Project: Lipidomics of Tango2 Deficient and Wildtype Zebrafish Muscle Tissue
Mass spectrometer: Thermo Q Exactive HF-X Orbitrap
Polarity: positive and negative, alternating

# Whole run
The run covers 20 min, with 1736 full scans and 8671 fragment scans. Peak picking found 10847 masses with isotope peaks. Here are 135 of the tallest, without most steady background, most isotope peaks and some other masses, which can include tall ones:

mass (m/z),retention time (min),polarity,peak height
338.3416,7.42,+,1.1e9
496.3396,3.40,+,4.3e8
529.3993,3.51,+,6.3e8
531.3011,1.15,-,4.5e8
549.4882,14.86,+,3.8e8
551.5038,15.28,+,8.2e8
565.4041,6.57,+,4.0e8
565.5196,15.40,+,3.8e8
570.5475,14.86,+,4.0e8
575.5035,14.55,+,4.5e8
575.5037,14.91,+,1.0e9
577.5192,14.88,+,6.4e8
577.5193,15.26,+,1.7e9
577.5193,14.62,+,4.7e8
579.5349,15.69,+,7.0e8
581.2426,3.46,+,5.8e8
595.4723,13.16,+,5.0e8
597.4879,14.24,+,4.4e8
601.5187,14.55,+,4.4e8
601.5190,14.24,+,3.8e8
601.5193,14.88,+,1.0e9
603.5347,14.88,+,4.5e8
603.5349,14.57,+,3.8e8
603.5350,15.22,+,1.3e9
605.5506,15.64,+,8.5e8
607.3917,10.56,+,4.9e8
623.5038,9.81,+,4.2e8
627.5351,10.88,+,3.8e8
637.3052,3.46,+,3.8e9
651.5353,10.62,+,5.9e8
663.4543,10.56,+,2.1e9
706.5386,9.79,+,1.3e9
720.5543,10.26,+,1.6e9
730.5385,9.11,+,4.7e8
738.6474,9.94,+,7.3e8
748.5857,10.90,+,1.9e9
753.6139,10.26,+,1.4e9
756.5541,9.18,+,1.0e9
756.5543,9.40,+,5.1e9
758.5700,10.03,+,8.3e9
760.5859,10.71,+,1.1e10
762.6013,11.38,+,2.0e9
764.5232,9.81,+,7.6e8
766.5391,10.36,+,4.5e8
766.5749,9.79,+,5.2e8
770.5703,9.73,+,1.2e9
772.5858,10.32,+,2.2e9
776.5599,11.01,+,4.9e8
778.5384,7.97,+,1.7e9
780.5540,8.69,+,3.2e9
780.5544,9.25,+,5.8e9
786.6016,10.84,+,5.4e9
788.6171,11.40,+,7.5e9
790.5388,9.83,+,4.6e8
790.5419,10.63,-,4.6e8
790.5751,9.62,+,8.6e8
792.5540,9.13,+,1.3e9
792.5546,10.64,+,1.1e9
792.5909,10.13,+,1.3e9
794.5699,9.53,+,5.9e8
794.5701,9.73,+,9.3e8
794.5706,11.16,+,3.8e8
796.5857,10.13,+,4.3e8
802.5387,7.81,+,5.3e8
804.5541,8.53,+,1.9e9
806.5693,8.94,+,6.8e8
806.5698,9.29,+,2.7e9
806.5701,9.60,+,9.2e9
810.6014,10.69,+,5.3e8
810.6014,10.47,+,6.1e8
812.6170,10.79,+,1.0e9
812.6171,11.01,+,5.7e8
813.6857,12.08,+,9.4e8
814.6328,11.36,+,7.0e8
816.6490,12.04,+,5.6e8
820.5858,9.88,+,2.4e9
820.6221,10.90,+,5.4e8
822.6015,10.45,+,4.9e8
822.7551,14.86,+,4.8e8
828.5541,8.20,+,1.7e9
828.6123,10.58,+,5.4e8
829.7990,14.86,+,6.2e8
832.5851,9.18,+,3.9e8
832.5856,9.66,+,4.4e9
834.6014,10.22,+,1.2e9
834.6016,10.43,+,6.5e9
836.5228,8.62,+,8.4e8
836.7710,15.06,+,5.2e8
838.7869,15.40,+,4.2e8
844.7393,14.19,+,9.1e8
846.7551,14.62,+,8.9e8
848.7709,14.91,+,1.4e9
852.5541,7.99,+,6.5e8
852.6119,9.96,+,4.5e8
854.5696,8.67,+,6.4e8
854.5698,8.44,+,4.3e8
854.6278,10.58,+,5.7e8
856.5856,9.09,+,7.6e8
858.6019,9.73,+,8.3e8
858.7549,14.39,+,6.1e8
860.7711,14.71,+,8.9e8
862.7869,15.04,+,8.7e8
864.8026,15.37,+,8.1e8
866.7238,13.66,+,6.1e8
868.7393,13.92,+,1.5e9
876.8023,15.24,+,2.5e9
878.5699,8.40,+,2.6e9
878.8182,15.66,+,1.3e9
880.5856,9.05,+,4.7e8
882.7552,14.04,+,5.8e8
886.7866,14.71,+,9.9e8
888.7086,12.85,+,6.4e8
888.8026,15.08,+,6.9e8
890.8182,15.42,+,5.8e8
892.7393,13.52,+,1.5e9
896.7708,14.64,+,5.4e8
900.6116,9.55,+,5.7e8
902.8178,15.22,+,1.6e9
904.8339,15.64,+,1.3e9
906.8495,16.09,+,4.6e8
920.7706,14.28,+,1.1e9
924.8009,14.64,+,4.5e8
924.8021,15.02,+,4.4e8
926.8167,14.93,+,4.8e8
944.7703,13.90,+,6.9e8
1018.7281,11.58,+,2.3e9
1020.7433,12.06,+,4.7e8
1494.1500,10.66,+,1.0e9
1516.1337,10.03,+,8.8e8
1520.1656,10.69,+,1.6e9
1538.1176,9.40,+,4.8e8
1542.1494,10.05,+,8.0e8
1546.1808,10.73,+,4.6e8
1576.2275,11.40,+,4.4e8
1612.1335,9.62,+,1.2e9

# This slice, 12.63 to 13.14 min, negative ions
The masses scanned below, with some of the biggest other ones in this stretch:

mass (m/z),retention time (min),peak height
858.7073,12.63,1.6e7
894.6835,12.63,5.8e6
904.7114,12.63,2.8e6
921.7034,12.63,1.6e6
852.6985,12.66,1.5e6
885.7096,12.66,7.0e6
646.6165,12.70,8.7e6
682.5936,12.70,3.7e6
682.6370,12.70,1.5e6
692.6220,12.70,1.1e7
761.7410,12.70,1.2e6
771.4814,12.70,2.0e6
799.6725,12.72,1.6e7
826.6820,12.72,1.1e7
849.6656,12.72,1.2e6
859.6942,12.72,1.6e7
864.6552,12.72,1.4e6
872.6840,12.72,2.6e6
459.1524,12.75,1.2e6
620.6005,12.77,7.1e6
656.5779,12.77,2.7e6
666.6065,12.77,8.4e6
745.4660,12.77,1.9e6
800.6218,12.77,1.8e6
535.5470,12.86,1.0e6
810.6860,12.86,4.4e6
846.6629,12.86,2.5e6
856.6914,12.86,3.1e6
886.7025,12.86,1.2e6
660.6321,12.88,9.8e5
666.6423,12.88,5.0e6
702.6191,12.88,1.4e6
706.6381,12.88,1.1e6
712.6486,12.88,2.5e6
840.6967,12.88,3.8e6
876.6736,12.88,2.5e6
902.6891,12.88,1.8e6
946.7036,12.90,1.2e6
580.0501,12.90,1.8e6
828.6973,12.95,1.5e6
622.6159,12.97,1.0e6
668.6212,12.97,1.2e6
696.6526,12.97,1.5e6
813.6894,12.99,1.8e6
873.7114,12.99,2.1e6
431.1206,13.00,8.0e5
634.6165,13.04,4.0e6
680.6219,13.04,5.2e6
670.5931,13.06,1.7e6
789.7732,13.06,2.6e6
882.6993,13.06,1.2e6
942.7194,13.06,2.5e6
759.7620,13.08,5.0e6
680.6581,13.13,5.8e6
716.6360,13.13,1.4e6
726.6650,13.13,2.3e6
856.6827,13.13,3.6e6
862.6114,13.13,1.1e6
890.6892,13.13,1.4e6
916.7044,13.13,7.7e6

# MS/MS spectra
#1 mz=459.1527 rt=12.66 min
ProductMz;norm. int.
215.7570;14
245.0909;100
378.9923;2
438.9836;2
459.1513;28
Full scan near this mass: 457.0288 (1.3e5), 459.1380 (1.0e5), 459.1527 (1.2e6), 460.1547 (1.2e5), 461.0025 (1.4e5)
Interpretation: Candidate ion formulas, none certain: C21H23N4O8-, score 0.21. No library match.

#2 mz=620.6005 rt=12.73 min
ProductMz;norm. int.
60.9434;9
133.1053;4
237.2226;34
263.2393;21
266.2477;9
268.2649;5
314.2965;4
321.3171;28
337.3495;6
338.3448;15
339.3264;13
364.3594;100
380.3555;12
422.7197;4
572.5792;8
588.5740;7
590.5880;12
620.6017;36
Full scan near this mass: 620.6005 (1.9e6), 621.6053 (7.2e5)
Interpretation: Level 3: C40H79NO3 | [M-H]- | Cer 40:1;O2 or isomer. Sum composition; the individual chains are not resolved.
Peaks:
- 237.2226 C16H29O-
- 263.2393 C18H31O-
- 268.2649 C17H34NO-
- 321.3171 C22H41O-
- 338.3448 C22H44NO-
- 364.3594 C24H46NO-
- 380.3555 C24H46NO2-
- 572.5792 C39H74NO-
- 588.5740 C39H74NO2-
- 590.5880 C39H76NO2-
- 620.6017 C40H78NO3- (precursor)

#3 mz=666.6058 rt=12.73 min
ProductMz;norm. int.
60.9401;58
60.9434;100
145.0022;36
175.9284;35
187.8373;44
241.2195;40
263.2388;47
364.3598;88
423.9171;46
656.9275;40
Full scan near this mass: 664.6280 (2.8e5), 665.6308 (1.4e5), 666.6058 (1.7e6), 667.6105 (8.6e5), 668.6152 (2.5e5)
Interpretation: Appears at about the same time as scan 2, and together they fit one molecule, C40H79NO3, as [M-H]- there and [M+HCOO]- here. The ion is then C41H80NO5-.

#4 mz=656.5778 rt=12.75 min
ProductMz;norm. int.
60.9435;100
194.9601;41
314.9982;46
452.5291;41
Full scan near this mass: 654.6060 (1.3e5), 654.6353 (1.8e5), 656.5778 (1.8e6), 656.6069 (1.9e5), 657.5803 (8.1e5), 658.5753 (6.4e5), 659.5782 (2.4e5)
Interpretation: Comes out with scan 2, and the two masses fit one molecule, C40H79NO3, as [M-H]- there and [M+Cl]- here. Without that clue: Likely inorganic or metal-containing ion. (p = 0.65)

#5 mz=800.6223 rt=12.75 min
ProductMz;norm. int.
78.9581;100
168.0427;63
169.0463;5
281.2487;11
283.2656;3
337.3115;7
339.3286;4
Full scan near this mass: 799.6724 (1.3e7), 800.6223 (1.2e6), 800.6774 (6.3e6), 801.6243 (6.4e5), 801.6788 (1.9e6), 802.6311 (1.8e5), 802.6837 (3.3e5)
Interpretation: Ion formula C45H87NO8P-; adduct and structure open. The spectrum may be mixed.

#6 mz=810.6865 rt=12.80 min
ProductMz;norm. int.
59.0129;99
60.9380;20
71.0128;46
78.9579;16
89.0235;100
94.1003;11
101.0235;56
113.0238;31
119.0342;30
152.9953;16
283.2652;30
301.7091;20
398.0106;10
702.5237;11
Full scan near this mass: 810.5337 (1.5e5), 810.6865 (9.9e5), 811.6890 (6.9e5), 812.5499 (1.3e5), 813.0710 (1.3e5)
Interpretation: Best ion formula, uncertain: C48H92NO8-.

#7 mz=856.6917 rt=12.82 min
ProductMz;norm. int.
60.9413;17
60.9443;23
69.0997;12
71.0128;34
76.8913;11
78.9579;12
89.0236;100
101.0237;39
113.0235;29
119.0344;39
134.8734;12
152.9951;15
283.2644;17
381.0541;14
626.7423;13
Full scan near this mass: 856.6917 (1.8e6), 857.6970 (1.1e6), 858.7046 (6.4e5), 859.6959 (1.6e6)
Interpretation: Comes out with scan 6, and the two masses fit one molecule, C48H93NO8, as [M-H]- there and [M+HCOO]- here. That would make the ion C49H94NO10-.

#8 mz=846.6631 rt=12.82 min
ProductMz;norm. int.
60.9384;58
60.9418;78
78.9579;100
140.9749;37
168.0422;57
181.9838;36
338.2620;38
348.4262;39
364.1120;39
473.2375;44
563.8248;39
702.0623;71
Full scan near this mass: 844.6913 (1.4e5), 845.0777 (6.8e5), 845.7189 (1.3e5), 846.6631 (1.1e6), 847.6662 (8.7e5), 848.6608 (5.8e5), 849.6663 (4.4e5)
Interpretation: Appears at about the same time as scan 6, and the two masses fit one molecule, C48H93NO8, as [M-H]- there and [M+Cl]- here. From this scan alone: Best ion formula, uncertain: C47H93NO9P-. A better scan would help confirm this. Much of the strong signal is not assigned to this ion.

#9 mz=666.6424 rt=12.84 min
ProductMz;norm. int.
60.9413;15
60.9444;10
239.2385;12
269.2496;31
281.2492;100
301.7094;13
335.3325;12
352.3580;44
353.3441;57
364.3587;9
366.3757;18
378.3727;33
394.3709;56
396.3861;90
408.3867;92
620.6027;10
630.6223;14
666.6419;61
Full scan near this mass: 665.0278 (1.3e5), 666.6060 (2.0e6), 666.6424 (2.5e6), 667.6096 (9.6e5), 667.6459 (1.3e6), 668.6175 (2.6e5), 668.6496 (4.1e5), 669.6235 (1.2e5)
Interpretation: Best ion formula, uncertain: C42H84NO4-. This ion alone may not settle the call. (p = 0.63).
Peaks:
- 239.2385 C16H31O-
- 269.2496 C17H33O2-
- 281.2492 C18H33O2-
- 335.3325 C23H43O-
- 353.3441 C23H45O2-
- 364.3587 C24H46NO-
- 366.3757 C24H48NO-
- 394.3709 C25H48NO2-
- 396.3861 C25H50NO2-
- 408.3867 C26H50NO2-
- 620.6027 C40H78NO3-
- 630.6223 C42H80NO2-
- 666.6419 C42H84NO4- (precursor)

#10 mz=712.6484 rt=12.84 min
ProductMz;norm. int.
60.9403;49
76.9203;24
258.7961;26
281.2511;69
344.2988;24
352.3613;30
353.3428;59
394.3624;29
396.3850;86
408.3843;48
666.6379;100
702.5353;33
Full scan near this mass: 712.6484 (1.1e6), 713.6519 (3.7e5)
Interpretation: Elutes with scan 9, and the two masses fit one molecule, C42H85NO4, as [M-H]- there and [M+HCOO]- here. The ion is then C43H86NO6-.

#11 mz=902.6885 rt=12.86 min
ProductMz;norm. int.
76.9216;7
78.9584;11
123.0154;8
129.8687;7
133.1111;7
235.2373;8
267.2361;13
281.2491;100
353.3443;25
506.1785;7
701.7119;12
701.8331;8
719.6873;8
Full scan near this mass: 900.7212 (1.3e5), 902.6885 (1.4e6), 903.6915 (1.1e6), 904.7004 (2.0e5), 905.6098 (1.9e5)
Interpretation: Ion formula C50H97NO10P-; adduct and structure open. A better scan would help confirm this. (p = 0.96).
Peaks:
- 78.9584 O3P-
- 281.2491 C18H33O2-
- 353.3443 C23H45O2-

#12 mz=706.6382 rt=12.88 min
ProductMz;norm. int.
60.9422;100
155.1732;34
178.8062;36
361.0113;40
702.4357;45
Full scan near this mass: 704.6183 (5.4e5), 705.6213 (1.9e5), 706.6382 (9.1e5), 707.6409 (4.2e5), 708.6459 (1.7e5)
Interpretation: Best ion formula, uncertain: C44H84NO5-. This ion alone may not settle the call. Much of the strong signal is not assigned to this ion.

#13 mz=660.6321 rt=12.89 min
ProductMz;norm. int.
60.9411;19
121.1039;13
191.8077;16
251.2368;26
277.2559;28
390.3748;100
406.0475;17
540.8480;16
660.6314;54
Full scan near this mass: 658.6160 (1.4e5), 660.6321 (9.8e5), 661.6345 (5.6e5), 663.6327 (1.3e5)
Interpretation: A weak lead: Cer 43:2;O2, C43H83NO3, [M-H]-. (p = 0.53).
Peaks:
- 277.2559 C19H33O-
- 390.3748 C26H48NO-
- 660.6314 C43H82NO3- (precursor)

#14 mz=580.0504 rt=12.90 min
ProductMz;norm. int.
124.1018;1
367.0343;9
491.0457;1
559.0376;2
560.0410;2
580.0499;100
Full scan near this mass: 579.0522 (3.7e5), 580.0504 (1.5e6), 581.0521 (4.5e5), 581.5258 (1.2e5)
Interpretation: No formula scored well. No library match.

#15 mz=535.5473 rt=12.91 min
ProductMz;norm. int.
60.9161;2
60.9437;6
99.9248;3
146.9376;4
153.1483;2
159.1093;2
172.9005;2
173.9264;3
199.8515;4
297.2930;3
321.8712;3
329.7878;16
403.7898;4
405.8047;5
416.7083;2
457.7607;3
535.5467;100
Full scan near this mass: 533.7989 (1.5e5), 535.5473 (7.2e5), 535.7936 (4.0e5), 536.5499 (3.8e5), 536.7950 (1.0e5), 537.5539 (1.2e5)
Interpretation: Likely inorganic or metal-containing ion. (p = 0.65)

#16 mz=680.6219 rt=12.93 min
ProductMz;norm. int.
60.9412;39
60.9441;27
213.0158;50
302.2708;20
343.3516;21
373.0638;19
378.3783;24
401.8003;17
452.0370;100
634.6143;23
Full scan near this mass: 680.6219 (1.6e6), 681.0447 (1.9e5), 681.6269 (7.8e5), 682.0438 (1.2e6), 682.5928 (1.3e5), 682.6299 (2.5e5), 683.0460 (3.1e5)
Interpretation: Best ion formula, uncertain: C42H82NO5-. Much of the strong signal is not assigned to this ion.

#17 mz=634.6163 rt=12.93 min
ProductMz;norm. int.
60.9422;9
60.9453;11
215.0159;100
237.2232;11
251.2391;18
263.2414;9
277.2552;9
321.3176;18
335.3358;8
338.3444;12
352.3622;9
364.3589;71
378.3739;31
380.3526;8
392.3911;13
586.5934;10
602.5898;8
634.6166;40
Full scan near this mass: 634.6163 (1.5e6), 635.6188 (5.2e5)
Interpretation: Appears at about the same time as scan 16, and together they fit one molecule, C41H81NO3, as [M+HCOO]- there and [M-H]- here. That would make the ion C41H80NO3-.
Peaks:
- 237.2232 C16H29O-
- 251.2391 C17H31O-
- 277.2552 C19H33O-
- 321.3176 C22H41O-
- 338.3444 C22H44NO-
- 364.3589 C24H46NO-
- 378.3739 C25H48NO-
- 392.3911 C26H50NO-
- 586.5934 C40H76NO-
- 602.5898 C40H76NO2-
- 634.6166 C41H80NO3- (precursor)

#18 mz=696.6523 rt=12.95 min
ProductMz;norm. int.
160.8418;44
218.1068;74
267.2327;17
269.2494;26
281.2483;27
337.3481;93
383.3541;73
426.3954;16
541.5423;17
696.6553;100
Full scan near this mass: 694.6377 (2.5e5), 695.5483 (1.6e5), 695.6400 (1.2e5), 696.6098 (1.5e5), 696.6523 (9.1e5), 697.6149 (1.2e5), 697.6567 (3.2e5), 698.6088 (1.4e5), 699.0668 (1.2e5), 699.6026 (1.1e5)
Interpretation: Likely formula C43H87NO5 ([M-H]-, ion C43H86NO5-). (p = 0.91).
Peaks:
- 269.2494 C17H33O2-
- 337.3481 C23H45O-
- 383.3541 C24H47O3-
- 426.3954 C26H52NO3-
- 696.6553 C43H86NO5- (precursor)

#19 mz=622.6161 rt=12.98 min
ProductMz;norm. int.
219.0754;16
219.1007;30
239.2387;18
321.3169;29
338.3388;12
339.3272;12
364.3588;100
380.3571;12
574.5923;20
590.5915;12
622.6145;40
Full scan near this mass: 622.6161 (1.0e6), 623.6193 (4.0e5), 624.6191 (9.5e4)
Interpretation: A weak lead: Cer 40:0;O2, C40H81NO3, [M-H]-. (p = 0.51).
Peaks:
- 239.2387 C16H31O-
- 321.3169 C22H41O-
- 339.3272 C22H43O2-
- 364.3588 C24H46NO-
- 590.5915 C39H76NO2-
- 622.6145 C40H80NO3- (precursor)

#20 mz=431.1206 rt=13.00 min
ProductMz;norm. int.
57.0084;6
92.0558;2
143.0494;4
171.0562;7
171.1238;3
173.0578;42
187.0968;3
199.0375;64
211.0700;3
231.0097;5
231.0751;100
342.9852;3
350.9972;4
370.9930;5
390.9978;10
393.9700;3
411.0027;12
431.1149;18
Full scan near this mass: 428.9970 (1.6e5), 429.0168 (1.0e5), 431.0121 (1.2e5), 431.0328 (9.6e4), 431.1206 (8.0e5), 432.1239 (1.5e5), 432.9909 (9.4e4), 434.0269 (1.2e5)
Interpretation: Low-mass fragments fit 173.0578 C6H9N2O4-. Candidate ion formulas, none certain: C19H19N4O8-, score 0.20. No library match.

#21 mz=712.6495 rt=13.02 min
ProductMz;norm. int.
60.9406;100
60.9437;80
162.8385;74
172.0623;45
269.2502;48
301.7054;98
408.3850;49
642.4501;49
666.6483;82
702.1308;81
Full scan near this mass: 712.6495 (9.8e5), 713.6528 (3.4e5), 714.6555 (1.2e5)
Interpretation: Comes out with scan 9, and the two masses fit one molecule, C42H85NO4, as [M-H]- there and [M+HCOO]- here. That would make the ion C43H86NO6-.

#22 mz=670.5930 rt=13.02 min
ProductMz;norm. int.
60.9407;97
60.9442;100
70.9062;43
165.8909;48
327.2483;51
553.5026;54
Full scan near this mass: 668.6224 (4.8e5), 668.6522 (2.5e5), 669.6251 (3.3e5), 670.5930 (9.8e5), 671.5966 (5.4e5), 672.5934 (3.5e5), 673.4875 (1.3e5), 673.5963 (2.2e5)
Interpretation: Appears at about the same time as scan 16, and together they fit one molecule, C41H81NO3, as [M+HCOO]- there and [M+Cl]- here. Without that clue: Likely inorganic or metal-containing ion. (p = 0.65)

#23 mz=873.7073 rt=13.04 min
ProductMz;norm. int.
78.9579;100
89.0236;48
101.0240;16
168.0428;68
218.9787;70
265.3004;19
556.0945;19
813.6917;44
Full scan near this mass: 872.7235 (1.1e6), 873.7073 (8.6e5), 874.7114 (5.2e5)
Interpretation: sphingomyelin; SM 43:1;O2; C48H97N2O6P; [M+HCOO]-.
Peaks:
- 101.0240 C4H5O3-
- 168.0428 C4H11NO4P-
- 813.6917 C47H94N2O6P-

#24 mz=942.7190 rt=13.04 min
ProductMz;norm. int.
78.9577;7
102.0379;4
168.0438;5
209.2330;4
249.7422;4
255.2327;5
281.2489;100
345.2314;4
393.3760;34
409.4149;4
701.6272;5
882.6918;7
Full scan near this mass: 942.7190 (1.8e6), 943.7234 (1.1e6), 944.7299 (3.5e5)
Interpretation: Likely formula C52H100NO8P ([M+HCOO]-, ion C53H101NO10P-). (p = 0.94).
Peaks:
- 168.0438 C4H11NO4P-
- 281.2489 C18H33O2-
- 393.3760 C26H49O2-

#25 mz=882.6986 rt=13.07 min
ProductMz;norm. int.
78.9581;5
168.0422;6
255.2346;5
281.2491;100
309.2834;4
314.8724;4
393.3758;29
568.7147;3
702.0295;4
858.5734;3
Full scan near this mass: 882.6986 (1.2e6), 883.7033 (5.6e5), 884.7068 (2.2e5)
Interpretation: Best ion formula, uncertain: C51H97NO8P-. This ion alone may not settle the call. (p = 0.70).
Peaks:
- 255.2346 C16H31O2-
- 281.2491 C18H33O2-
- 393.3758 C26H49O2-

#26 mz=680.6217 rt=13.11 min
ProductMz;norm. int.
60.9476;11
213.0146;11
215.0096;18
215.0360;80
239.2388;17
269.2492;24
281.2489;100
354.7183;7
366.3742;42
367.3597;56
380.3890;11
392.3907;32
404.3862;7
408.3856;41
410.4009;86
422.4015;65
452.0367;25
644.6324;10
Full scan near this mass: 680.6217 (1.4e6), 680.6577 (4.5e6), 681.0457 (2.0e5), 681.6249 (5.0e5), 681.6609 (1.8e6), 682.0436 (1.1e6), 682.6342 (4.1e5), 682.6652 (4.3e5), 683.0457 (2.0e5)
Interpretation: Best ion formula, uncertain: C42H82NO5-. (p = 0.74) The spectrum may be mixed.
Peaks:
- 239.2388 C16H31O-
- 269.2492 C17H33O2-
- 281.2489 C18H33O2-
- 366.3742 C24H48NO-
- 367.3597 C24H47O2-
- 392.3907 C26H50NO-
- 408.3856 C26H50NO2-
- 410.4009 C26H52NO2-
- 422.4015 C27H52NO2-

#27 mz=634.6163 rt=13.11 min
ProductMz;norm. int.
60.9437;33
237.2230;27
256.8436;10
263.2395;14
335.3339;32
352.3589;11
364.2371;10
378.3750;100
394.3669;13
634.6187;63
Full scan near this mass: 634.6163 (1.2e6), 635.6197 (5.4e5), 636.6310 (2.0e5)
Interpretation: Comes out with scan 16, and the two masses fit one molecule, C41H81NO3, as [M+HCOO]- there and [M-H]- here. The ion is then C41H80NO3-.
Peaks:
- 237.2230 C16H29O-
- 263.2395 C18H31O-
- 335.3339 C23H43O-
- 352.3589 C23H46NO-
- 378.3750 C25H48NO-
- 634.6187 C41H80NO3- (precursor)

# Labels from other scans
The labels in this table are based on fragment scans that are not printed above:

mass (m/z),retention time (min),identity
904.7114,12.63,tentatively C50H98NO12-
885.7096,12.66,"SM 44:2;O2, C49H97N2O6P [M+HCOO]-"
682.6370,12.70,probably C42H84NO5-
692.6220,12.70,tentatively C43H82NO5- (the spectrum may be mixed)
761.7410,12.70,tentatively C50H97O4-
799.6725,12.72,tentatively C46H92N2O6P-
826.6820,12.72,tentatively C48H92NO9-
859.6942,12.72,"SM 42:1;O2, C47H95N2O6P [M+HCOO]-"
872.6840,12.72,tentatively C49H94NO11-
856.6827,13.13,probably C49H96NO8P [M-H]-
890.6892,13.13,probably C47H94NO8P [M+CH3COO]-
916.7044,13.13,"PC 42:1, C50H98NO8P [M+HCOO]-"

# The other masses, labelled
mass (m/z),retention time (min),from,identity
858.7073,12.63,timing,probably [M-H]- of the molecule that gives 904.7114 (tentatively C49H97NO10)
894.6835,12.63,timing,probably [M+Cl]- of the molecule that gives 904.7114 (tentatively C49H97NO10)
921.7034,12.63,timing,probably [M+NO3]- of the molecule that gives 904.7114 (tentatively C49H97NO10)
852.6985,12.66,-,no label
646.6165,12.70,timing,probably [M-H]- of the molecule that gives 692.6220 (tentatively C42H81NO3)
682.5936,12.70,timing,probably [M+Cl]- of the molecule that gives 692.6220 (tentatively C42H81NO3)
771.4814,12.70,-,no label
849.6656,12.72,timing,probably [M+Cl]- of the molecule that gives 859.6942 (SM 42:1;O2)
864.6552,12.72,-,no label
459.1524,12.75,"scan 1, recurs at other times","no label (perhaps background, or a peak's tail)"
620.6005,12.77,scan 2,"tentatively Cer 40:1;O2 or an isomer, C40H79NO3 [M-H]-"
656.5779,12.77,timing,probably [M+Cl]- of the molecule that gives 620.6005 (tentatively Cer 40:1;O2 or an isomer)
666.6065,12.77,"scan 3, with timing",probably [M+HCOO]- of the molecule that gives 620.6005 (tentatively Cer 40:1;O2 or an isomer)
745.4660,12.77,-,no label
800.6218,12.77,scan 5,probably C45H87NO8P- (the spectrum may be mixed)
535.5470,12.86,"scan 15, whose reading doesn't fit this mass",no label
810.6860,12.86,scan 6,"tentatively C48H92NO8-, which with 856.6914 fits [M-H]- of C48H93NO8"
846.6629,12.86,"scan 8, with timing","tentatively C47H93NO9P- (the spectrum may be mixed), though it may just be [M+Cl]- of the molecule that gives 810.6860 (tentatively C48H93NO8)"
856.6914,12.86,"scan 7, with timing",probably [M+HCOO]- of the molecule that gives 810.6860 (tentatively C48H93NO8)
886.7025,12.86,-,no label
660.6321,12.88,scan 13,"tentatively Cer 43:2;O2, C43H83NO3 [M-H]-"
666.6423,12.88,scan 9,"tentatively C42H84NO4-, which with 712.6486 and 702.6191 fits [M-H]- of C42H85NO4"
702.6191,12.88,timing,probably [M+Cl]- of the molecule that gives 666.6423 (tentatively C42H85NO4)
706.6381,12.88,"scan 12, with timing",probably [M+HCOO]- of the molecule that gives 660.6321 (tentatively Cer 43:2;O2)
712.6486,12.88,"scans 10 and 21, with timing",probably [M+HCOO]- of the molecule that gives 666.6423 (tentatively C42H85NO4)
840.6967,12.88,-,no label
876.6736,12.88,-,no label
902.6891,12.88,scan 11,probably C50H97NO10P-
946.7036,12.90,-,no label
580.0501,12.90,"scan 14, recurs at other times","no label (perhaps background, or a peak's tail)"
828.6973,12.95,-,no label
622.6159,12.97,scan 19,"tentatively Cer 40:0;O2, C40H81NO3 [M-H]-"
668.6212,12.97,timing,probably [M+HCOO]- of the molecule that gives 622.6159 (tentatively Cer 40:0;O2)
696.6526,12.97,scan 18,probably C43H87NO5 [M-H]-
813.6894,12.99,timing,probably an in-source fragment of the molecule that gives 873.7114 (SM 43:1;O2)
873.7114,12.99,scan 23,"SM 43:1;O2, C48H97N2O6P [M+HCOO]-"
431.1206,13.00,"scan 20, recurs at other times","no label (perhaps background, or a peak's tail)"
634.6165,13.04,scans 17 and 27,probably C41H81NO3 [M-H]-
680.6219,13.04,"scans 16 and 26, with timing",probably [M+HCOO]- of the molecule that gives 634.6165 (C41H81NO3)
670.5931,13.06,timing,probably [M+Cl]- of the molecule that gives 634.6165 (C41H81NO3)
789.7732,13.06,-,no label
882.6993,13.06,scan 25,tentatively C51H97NO8P-
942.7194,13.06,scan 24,probably C52H100NO8P [M+HCOO]-
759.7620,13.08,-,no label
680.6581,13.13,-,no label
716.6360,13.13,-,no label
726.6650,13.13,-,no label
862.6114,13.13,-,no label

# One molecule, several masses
- At 12.63 min, 4 masses probably come from one molecule, C49H97NO10: 904.7114 [M+HCOO]-, 858.7073 [M-H]-, 894.6835 [M+Cl]- and 921.7034 [M+NO3]-.
- At 12.70 min, 3 masses probably come from one molecule, C42H81NO3: 692.6220 [M+HCOO]-, 646.6165 [M-H]- and 682.5936 [M+Cl]-.
- At 12.72 min, 2 masses probably come from one molecule, SM 42:1;O2 (C47H95N2O6P): 859.6942 [M+HCOO]- and 849.6656 [M+Cl]-.
- At 12.77 min, 3 masses probably come from one molecule, tentatively Cer 40:1;O2 or an isomer (C40H79NO3): 620.6005 [M-H]-, 666.6065 [M+HCOO]- and 656.5779 [M+Cl]-.
- At 12.86 min, 2 masses probably come from one molecule, C48H93NO8: 810.6860 [M-H]- and 856.6914 [M+HCOO]-.
- At 12.88 min, 2 masses probably come from one molecule, tentatively Cer 43:2;O2 (C43H83NO3): 660.6321 [M-H]- and 706.6381 [M+HCOO]-.
- At 12.88 min, 3 masses probably come from one molecule, C42H85NO4: 666.6423 [M-H]-, 712.6486 [M+HCOO]- and 702.6191 [M+Cl]-.
- At 12.97 min, 2 masses probably come from one molecule, tentatively Cer 40:0;O2 (C40H81NO3): 622.6159 [M-H]- and 668.6212 [M+HCOO]-.
- At 12.99 min, 2 masses probably come from one molecule, SM 43:1;O2 (C48H97N2O6P): 873.7114 [M+HCOO]- and 813.6894 fragment.
- At 13.04 min, 3 masses probably come from one molecule, C41H81NO3: 634.6165 [M-H]-, 680.6219 [M+HCOO]- and 670.5931 [M+Cl]-.